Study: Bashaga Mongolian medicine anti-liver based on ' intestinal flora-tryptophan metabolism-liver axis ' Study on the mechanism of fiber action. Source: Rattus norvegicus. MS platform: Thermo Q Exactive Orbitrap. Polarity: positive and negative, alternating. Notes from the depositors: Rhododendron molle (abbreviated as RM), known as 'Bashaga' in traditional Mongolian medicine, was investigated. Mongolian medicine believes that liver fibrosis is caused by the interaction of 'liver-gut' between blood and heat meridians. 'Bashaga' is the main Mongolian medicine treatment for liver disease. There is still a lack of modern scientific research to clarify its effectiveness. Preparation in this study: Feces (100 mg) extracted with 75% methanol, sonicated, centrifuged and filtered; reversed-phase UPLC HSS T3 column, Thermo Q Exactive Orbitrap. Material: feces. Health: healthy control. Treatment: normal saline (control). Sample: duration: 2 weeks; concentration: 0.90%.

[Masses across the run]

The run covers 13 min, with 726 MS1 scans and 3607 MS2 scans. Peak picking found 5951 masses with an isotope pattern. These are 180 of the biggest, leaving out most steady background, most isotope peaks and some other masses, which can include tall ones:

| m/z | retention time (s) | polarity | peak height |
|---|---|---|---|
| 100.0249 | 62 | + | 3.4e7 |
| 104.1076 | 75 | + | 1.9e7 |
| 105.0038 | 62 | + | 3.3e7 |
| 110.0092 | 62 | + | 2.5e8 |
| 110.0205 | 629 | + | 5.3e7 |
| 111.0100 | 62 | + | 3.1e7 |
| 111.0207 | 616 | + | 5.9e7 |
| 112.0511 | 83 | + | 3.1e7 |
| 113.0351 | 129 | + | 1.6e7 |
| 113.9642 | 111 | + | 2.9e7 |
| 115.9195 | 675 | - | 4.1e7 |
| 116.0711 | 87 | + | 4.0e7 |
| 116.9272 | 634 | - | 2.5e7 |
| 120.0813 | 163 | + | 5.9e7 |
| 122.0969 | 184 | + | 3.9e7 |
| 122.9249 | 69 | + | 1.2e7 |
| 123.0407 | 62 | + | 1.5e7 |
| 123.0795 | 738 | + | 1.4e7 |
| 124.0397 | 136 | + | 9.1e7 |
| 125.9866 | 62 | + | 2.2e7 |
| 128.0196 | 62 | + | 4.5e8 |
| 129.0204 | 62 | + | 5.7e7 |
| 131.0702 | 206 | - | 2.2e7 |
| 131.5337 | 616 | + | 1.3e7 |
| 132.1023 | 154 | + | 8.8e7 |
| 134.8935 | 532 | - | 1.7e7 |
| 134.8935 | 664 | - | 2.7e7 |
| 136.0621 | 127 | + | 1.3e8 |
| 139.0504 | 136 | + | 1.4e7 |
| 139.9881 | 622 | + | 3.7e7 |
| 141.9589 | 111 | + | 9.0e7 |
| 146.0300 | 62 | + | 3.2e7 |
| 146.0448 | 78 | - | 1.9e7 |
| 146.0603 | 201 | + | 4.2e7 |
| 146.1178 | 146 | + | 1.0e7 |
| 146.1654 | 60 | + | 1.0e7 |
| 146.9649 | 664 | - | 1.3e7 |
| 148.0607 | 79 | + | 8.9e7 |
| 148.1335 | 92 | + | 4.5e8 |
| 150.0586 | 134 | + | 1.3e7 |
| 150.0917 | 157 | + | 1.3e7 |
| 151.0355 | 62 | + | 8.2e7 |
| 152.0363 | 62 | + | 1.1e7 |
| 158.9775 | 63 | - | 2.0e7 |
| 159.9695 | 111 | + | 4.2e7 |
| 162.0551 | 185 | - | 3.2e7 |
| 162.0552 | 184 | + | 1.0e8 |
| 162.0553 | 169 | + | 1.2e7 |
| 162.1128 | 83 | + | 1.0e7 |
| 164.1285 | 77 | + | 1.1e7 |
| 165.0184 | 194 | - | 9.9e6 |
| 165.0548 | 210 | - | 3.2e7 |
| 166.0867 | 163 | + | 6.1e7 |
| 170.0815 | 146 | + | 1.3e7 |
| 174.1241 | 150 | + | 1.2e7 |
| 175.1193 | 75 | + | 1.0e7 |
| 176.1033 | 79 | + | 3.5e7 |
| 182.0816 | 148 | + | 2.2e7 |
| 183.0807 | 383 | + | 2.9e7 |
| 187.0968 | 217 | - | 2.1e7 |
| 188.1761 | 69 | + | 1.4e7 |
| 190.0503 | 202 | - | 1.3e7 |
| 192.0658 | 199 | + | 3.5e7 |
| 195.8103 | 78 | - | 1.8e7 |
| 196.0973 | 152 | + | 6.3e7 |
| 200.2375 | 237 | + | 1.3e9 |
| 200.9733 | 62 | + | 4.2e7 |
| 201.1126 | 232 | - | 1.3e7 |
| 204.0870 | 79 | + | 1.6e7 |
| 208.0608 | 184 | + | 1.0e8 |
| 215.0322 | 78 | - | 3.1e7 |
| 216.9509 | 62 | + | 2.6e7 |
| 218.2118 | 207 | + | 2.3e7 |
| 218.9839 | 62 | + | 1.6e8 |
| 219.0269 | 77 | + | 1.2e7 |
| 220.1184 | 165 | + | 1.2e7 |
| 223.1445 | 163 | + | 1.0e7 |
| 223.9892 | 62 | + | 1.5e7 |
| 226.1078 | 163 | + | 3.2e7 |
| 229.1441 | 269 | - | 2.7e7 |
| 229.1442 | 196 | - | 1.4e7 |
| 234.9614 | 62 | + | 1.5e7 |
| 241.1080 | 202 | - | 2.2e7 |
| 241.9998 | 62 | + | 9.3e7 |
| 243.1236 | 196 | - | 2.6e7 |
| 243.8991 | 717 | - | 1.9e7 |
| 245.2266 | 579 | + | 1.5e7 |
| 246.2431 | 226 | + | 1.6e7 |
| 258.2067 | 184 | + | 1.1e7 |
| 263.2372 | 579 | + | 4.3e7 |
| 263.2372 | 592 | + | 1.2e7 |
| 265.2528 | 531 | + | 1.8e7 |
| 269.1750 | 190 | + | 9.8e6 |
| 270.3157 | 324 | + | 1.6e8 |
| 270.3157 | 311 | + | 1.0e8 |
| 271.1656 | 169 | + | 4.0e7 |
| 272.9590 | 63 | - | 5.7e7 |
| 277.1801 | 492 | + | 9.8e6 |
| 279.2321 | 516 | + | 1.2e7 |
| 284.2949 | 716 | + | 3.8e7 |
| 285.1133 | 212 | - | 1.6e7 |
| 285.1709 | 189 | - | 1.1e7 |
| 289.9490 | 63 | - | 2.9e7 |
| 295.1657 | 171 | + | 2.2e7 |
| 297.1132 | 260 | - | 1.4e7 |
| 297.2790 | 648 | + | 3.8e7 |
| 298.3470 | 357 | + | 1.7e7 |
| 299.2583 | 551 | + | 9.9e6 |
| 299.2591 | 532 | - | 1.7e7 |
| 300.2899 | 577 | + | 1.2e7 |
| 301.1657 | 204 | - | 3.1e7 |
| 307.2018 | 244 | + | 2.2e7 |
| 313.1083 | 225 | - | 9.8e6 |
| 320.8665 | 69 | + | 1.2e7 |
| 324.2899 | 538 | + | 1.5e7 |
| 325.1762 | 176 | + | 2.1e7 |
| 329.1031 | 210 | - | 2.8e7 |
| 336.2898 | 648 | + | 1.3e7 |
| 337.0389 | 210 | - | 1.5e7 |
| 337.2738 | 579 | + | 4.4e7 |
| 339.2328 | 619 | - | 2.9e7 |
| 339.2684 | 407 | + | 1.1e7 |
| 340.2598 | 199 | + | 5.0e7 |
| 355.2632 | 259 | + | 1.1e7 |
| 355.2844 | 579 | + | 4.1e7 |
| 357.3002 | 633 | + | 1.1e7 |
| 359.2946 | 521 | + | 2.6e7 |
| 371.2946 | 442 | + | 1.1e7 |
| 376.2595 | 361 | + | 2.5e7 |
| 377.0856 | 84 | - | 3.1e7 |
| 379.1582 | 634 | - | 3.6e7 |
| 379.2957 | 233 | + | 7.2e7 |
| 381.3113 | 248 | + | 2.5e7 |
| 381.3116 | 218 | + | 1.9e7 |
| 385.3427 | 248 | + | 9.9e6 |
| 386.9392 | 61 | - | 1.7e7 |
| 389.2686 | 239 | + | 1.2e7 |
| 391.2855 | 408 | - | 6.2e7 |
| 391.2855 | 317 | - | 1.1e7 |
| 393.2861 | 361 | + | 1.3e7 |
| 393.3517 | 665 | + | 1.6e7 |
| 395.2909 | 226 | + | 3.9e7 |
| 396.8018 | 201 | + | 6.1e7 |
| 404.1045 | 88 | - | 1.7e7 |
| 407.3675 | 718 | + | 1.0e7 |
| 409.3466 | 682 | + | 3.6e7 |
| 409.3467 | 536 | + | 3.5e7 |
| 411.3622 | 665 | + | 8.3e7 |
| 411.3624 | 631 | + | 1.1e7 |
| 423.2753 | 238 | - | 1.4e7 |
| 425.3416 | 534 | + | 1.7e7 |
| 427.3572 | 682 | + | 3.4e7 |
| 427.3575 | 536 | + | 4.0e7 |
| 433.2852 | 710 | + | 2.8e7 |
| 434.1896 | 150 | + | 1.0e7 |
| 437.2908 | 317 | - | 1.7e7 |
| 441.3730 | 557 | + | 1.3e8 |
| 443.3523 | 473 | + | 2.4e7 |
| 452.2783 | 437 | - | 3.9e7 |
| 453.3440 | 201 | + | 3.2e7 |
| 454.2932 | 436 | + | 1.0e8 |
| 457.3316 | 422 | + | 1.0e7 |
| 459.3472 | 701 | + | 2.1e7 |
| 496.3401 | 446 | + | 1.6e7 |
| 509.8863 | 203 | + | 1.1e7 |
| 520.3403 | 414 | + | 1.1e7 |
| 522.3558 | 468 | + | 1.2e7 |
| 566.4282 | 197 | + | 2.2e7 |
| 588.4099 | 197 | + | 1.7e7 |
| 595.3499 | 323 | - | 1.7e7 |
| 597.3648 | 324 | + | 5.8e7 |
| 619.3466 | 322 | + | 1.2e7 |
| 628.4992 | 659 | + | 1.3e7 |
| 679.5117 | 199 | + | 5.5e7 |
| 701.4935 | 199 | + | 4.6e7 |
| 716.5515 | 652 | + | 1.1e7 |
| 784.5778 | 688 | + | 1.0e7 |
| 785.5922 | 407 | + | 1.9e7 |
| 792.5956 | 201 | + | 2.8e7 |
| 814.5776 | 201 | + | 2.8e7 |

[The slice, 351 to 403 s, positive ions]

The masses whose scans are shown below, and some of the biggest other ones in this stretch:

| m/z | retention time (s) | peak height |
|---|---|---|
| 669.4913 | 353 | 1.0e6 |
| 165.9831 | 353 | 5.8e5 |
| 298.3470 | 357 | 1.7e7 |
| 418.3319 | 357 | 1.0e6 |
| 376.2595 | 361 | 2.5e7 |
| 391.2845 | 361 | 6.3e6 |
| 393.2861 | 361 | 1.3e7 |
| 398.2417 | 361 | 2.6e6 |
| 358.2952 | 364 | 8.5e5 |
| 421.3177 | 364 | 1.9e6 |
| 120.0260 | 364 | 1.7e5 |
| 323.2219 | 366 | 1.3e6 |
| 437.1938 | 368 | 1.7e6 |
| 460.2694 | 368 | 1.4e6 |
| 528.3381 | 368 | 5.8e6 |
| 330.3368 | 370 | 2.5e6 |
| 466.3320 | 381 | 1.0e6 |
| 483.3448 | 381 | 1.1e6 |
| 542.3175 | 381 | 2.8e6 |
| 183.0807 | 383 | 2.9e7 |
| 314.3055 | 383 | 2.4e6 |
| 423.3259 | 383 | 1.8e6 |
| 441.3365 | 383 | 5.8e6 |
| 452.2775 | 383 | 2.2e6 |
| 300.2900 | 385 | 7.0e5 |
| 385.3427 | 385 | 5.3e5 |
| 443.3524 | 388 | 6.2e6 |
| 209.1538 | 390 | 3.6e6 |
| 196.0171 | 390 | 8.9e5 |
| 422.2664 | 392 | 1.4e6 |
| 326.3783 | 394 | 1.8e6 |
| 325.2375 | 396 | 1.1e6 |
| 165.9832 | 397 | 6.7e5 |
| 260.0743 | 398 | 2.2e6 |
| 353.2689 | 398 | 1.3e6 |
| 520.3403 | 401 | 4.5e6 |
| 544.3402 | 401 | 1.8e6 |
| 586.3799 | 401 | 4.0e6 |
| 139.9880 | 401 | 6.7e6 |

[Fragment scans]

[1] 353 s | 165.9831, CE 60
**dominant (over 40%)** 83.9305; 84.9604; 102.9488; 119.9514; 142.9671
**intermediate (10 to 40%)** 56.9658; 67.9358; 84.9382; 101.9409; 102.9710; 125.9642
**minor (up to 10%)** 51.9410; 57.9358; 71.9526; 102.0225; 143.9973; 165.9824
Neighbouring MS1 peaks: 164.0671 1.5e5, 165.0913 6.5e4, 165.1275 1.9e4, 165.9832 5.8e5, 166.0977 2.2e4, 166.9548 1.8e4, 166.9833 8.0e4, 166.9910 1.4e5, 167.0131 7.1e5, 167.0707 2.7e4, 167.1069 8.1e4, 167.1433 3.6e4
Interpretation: Reads as inorganic or metal-containing ion.

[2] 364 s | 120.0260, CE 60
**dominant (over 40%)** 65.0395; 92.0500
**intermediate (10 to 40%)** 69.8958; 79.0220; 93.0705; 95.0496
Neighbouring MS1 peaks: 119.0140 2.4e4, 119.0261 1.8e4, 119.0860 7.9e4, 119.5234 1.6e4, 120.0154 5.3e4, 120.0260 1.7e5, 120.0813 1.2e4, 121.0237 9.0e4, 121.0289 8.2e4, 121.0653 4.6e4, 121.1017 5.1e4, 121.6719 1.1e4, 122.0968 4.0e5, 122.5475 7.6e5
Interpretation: No confident formula. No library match.

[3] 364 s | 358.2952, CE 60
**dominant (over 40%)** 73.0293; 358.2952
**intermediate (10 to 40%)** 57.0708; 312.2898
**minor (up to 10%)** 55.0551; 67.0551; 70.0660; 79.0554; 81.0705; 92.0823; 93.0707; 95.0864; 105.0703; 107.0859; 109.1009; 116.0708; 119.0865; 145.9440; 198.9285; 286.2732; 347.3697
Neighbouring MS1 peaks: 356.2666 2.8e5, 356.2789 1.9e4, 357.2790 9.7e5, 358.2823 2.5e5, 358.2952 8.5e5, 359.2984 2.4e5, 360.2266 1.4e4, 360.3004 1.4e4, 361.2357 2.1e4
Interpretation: Tentative composition C20H40NO4+. This spectrum alone may not be enough to confirm it.
Annotated peaks:
m/z 358.2952 C20H40NO4+ precursor
m/z 119.0865 C9H11+
m/z 81.0705 C6H9+
m/z 73.0293 C3H5O2+
m/z 70.0660 C4H8N+
m/z 67.0551 C5H7+
m/z 57.0708 C4H9+

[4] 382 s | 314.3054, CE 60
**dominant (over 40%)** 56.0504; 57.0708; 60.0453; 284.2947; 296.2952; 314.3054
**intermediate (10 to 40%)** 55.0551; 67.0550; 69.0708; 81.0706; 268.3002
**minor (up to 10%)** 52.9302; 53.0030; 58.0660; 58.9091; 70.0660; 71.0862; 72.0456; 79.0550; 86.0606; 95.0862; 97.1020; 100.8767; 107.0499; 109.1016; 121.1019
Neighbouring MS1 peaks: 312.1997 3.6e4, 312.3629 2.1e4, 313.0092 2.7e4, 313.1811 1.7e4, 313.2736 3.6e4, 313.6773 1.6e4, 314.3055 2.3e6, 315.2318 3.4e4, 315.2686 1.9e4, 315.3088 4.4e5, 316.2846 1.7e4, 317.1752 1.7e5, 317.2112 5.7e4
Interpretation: Ion formula C19H40NO2+; adduct and structure open.
Annotated peaks:
m/z 314.3054 C19H40NO2+ precursor
m/z 121.1019 C9H13+
m/z 109.1016 C8H13+
m/z 97.1020 C7H13+
m/z 95.0862 C7H11+
m/z 86.0606 C4H8NO+
m/z 81.0706 C6H9+
m/z 79.0550 C6H7+
m/z 72.0456 C3H6NO+
m/z 71.0862 C5H11+
m/z 70.0660 C4H8N+
m/z 69.0708 C5H9+
m/z 67.0550 C5H7+
m/z 60.0453 C2H6NO+
m/z 58.0660 C3H8N+
m/z 57.0708 C4H9+
m/z 56.0504 C3H6N+
m/z 55.0551 C4H7+
m/z 53.0030 C3HO+
Possible structures for C19H39NO2 [M+H]+ (probability):
2-amino-1-hydroxynonadecan-3-one, CCCCCCCCCCCCCCCCC(=O)C(N)CO: 0.10
none of these: 0.90

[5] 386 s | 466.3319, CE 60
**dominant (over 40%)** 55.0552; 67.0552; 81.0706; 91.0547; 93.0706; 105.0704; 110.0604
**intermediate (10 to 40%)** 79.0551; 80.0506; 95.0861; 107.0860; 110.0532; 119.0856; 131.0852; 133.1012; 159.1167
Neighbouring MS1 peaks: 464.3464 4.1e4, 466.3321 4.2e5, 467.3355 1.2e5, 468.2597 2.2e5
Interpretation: Tentative composition C30H44NO3+.
Annotated peaks:
m/z 133.1012 C10H13+
m/z 119.0856 C9H11+
m/z 110.0604 C6H8NO+
m/z 107.0860 C8H11+
m/z 105.0704 C8H9+
m/z 95.0861 C7H11+
m/z 93.0706 C7H9+
m/z 91.0547 C7H7+
m/z 81.0706 C6H9+
m/z 80.0506 C5H6N+
m/z 79.0551 C6H7+
m/z 67.0552 C5H7+
m/z 55.0552 C4H7+

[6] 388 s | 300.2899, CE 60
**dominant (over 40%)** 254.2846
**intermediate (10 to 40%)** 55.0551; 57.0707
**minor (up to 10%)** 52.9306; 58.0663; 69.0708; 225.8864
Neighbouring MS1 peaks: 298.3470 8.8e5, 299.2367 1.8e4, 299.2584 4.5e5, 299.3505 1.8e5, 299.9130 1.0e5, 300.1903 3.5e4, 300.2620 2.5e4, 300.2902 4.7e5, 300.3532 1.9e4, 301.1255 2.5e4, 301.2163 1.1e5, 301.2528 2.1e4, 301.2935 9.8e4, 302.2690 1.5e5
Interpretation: Ion formula C18H38NO2+; adduct and structure open.

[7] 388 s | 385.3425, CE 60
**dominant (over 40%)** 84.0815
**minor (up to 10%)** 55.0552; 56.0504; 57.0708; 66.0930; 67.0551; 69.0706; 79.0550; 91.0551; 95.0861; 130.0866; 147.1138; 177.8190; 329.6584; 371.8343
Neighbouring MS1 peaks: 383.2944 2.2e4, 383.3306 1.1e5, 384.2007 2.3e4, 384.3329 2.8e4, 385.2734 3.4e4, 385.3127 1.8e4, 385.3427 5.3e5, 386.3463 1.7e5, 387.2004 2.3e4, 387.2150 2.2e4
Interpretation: Ion C22H45N2O3+, likely [M+H]+ of C22H44N2O3; structure open. Likely class: Carboxylic acids and derivatives.
Annotated peaks:
m/z 84.0815 C5H10N+
m/z 56.0504 C3H6N+
Possible structures for C22H44N2O3 [M+H]+ (probability):
2-amino-6-(hexadecanoylamino)hexanoic acid, CCCCCCCCCCCCCCCC(=O)NCCCCC(N)C(=O)O: 0.18
Lys-C16:0, CCCCCCCCCCCCCCCC(=O)NC(CCCCN)C(=O)O: 0.12
none of these: 0.70

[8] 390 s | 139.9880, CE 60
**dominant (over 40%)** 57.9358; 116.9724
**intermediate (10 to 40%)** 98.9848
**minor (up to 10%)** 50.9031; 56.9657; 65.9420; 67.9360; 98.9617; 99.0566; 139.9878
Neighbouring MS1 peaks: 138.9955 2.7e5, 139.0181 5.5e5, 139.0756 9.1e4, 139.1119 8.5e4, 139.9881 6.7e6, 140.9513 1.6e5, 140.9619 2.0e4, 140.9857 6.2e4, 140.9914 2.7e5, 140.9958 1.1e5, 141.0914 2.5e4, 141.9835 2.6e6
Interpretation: Reads as inorganic or metal-containing ion.

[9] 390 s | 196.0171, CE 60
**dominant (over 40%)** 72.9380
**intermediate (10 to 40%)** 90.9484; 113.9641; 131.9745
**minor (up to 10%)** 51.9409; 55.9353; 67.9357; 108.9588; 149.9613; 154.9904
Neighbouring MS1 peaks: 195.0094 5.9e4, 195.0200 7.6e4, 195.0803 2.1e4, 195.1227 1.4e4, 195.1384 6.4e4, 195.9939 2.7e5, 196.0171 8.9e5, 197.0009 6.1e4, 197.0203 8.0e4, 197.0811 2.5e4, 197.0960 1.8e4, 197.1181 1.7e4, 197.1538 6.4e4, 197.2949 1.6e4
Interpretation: Reads as inorganic or metal-containing ion.

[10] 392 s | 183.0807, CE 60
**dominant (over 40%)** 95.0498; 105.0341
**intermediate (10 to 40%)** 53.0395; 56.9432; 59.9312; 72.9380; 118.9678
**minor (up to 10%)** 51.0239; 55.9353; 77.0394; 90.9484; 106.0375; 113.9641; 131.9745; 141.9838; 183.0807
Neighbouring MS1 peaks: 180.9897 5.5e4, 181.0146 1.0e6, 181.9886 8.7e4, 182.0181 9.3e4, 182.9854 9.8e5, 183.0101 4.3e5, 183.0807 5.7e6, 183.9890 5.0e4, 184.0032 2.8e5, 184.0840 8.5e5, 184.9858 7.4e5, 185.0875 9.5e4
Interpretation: Likely Benzophenone, O=C(c1ccccc1)c1ccccc1 (C13H10O, [M+H]+). Likely class: Benzene and substituted derivatives.
Annotated peaks:
m/z 183.0807 C13H11O+ precursor
m/z 105.0341 C7H5O+ benzoyl
m/z 95.0498 C6H7O+ (loss of C7H4)
m/z 77.0394 C6H5+ phenyl
m/z 53.0395 C4H5+ (loss of C9H6O)
Possible structures for C13H10O [M+H]+ (probability):
Benzophenone, O=C(c1ccccc1)c1ccccc1: 0.89
none of these: 0.11

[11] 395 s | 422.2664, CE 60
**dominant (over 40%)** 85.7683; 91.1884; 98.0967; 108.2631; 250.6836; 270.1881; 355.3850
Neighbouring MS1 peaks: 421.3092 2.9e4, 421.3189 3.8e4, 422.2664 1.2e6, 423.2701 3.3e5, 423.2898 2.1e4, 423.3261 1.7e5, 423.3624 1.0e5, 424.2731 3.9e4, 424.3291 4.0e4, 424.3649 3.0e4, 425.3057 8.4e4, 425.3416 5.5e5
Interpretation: Tentative composition C20H41NO6P+. This scan alone may not settle the call. Some main peaks are unassigned, so the spectrum may be mixed.

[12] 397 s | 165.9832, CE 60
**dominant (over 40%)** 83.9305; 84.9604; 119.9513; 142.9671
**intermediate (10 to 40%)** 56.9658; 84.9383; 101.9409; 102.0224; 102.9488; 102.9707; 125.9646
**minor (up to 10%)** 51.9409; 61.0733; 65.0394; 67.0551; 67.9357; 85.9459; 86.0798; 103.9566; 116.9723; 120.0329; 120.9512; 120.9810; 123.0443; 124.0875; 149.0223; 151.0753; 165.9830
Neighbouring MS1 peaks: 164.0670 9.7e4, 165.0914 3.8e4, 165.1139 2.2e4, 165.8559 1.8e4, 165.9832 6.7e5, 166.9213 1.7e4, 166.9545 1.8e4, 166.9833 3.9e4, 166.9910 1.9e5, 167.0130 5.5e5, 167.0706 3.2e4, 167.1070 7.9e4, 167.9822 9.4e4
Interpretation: Reads as inorganic or metal-containing ion.

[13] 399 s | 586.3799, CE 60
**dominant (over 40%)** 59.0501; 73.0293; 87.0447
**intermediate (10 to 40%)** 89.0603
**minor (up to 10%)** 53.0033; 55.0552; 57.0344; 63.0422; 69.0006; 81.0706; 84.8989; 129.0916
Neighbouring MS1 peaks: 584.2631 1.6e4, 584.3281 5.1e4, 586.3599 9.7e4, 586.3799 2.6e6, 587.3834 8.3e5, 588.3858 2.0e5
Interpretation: Tentative composition C27H56NO12+. This spectrum alone may not be enough to confirm it.
Annotated peaks:
m/z 89.0603 C4H9O2+
m/z 87.0447 C4H7O2+
m/z 73.0293 C3H5O2+
m/z 59.0501 C3H7O+
m/z 57.0344 C3H5O+

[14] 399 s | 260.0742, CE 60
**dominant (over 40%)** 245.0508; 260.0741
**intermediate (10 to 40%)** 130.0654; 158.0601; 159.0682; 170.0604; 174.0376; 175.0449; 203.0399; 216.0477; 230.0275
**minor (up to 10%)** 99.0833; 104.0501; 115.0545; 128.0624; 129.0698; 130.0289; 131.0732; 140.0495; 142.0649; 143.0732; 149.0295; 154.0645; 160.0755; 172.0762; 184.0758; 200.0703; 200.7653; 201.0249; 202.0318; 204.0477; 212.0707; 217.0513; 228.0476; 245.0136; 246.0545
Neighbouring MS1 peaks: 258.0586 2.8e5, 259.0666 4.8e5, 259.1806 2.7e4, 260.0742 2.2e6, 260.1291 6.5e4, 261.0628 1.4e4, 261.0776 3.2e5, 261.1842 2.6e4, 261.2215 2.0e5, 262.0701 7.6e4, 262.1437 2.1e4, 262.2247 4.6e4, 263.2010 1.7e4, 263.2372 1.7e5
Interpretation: Ion C14H14NO2S+, likely [M+H]+ of C14H13NO2S; structure open.

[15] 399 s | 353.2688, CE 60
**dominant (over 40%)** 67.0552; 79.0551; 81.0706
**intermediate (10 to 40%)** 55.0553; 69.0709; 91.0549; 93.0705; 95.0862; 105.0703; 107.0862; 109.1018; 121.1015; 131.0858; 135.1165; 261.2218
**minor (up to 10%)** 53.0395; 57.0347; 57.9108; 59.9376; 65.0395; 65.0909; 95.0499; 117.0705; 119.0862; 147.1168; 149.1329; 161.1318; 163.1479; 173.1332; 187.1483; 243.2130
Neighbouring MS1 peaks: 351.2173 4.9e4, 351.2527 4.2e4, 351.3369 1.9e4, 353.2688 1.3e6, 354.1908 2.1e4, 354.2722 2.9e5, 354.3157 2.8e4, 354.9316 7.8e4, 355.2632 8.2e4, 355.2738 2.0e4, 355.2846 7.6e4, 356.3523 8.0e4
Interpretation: Likely the lipid MG 18:3 (C21H36O4, [M+H]+).
Annotated peaks:
m/z 261.2218 C18H29O+ (loss of C3H8O3)
m/z 187.1483 C14H19+
m/z 149.1329 C11H17+
m/z 147.1168 C11H15+
m/z 131.0858 C10H11+
m/z 121.1015 C9H13+
m/z 119.0862 C9H11+
m/z 117.0705 C9H9+
m/z 109.1018 C8H13+
m/z 107.0862 C8H11+
m/z 105.0703 C8H9+
m/z 95.0862 C7H11+
m/z 95.0499 C6H7O+
m/z 93.0705 C7H9+
m/z 91.0549 C7H7+
m/z 81.0706 C6H9+
m/z 79.0551 C6H7+
m/z 69.0709 C5H9+
m/z 67.0552 C5H7+
m/z 55.0553 C4H7+
m/z 53.0395 C4H5+

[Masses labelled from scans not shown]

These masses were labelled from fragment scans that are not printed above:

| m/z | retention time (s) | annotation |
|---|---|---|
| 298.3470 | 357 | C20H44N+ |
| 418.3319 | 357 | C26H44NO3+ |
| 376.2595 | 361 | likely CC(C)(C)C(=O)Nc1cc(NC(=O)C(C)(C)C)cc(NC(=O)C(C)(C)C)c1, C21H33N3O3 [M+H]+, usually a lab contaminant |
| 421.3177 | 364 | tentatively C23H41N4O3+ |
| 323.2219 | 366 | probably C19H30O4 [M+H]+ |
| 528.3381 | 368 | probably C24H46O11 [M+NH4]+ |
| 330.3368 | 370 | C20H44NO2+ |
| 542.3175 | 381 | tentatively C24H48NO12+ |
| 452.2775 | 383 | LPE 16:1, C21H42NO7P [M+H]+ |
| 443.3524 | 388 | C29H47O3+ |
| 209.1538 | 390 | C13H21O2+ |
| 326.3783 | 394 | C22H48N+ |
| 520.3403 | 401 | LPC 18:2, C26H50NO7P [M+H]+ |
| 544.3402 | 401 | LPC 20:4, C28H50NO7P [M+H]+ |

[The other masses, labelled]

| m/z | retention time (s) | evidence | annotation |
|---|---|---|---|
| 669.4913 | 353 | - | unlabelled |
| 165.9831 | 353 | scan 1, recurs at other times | probably an inorganic or metal-containing ion (perhaps background, or a peak's tail) |
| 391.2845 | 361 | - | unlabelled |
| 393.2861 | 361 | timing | probably [M+NH4]+ of the molecule that gives 376.2595 (C21H33N3O3), usually a lab contaminant |
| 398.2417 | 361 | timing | probably [M+Na]+ of the molecule that gives 376.2595 (C21H33N3O3), usually a lab contaminant |
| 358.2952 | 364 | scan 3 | tentatively C20H40NO4+ |
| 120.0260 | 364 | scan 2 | unlabelled |
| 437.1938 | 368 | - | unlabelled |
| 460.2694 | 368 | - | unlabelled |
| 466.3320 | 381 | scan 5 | tentatively C30H44NO3+ |
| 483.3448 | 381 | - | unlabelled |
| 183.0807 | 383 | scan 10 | likely Benzophenone, C13H10O [M+H]+, usually a lab contaminant |
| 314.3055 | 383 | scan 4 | C19H40NO2+ |
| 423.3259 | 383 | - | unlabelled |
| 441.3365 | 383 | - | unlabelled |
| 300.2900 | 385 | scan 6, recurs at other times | probably C18H38NO2+ (perhaps background, or a peak's tail) |
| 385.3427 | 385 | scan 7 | probably C22H44N2O3 [M+H]+ |
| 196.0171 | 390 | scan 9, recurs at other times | probably an inorganic or metal-containing ion (perhaps background, or a peak's tail) |
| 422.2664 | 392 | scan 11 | tentatively C20H41NO6P+ (the spectrum may be mixed) |
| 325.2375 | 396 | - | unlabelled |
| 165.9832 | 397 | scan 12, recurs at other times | probably an inorganic or metal-containing ion (perhaps background, or a peak's tail) |
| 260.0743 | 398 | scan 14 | probably C14H13NO2S [M+H]+ |
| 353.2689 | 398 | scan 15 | likely MG 18:3, C21H36O4 [M+H]+ |
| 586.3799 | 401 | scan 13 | tentatively C27H56NO12+ |
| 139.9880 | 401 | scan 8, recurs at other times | probably an inorganic or metal-containing ion (perhaps background, or a peak's tail) |

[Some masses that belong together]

- At 361 s, 3 masses probably come from one molecule, likely CC(C)(C)C(=O)Nc1cc(NC(=O)C(C)(C)C)cc(NC(=O)C(C)(C)C)c1 (C21H33N3O3), usually a lab contaminant: 376.2595 [M+H]+, 398.2417 [M+Na]+ and 393.2861 [M+NH4]+.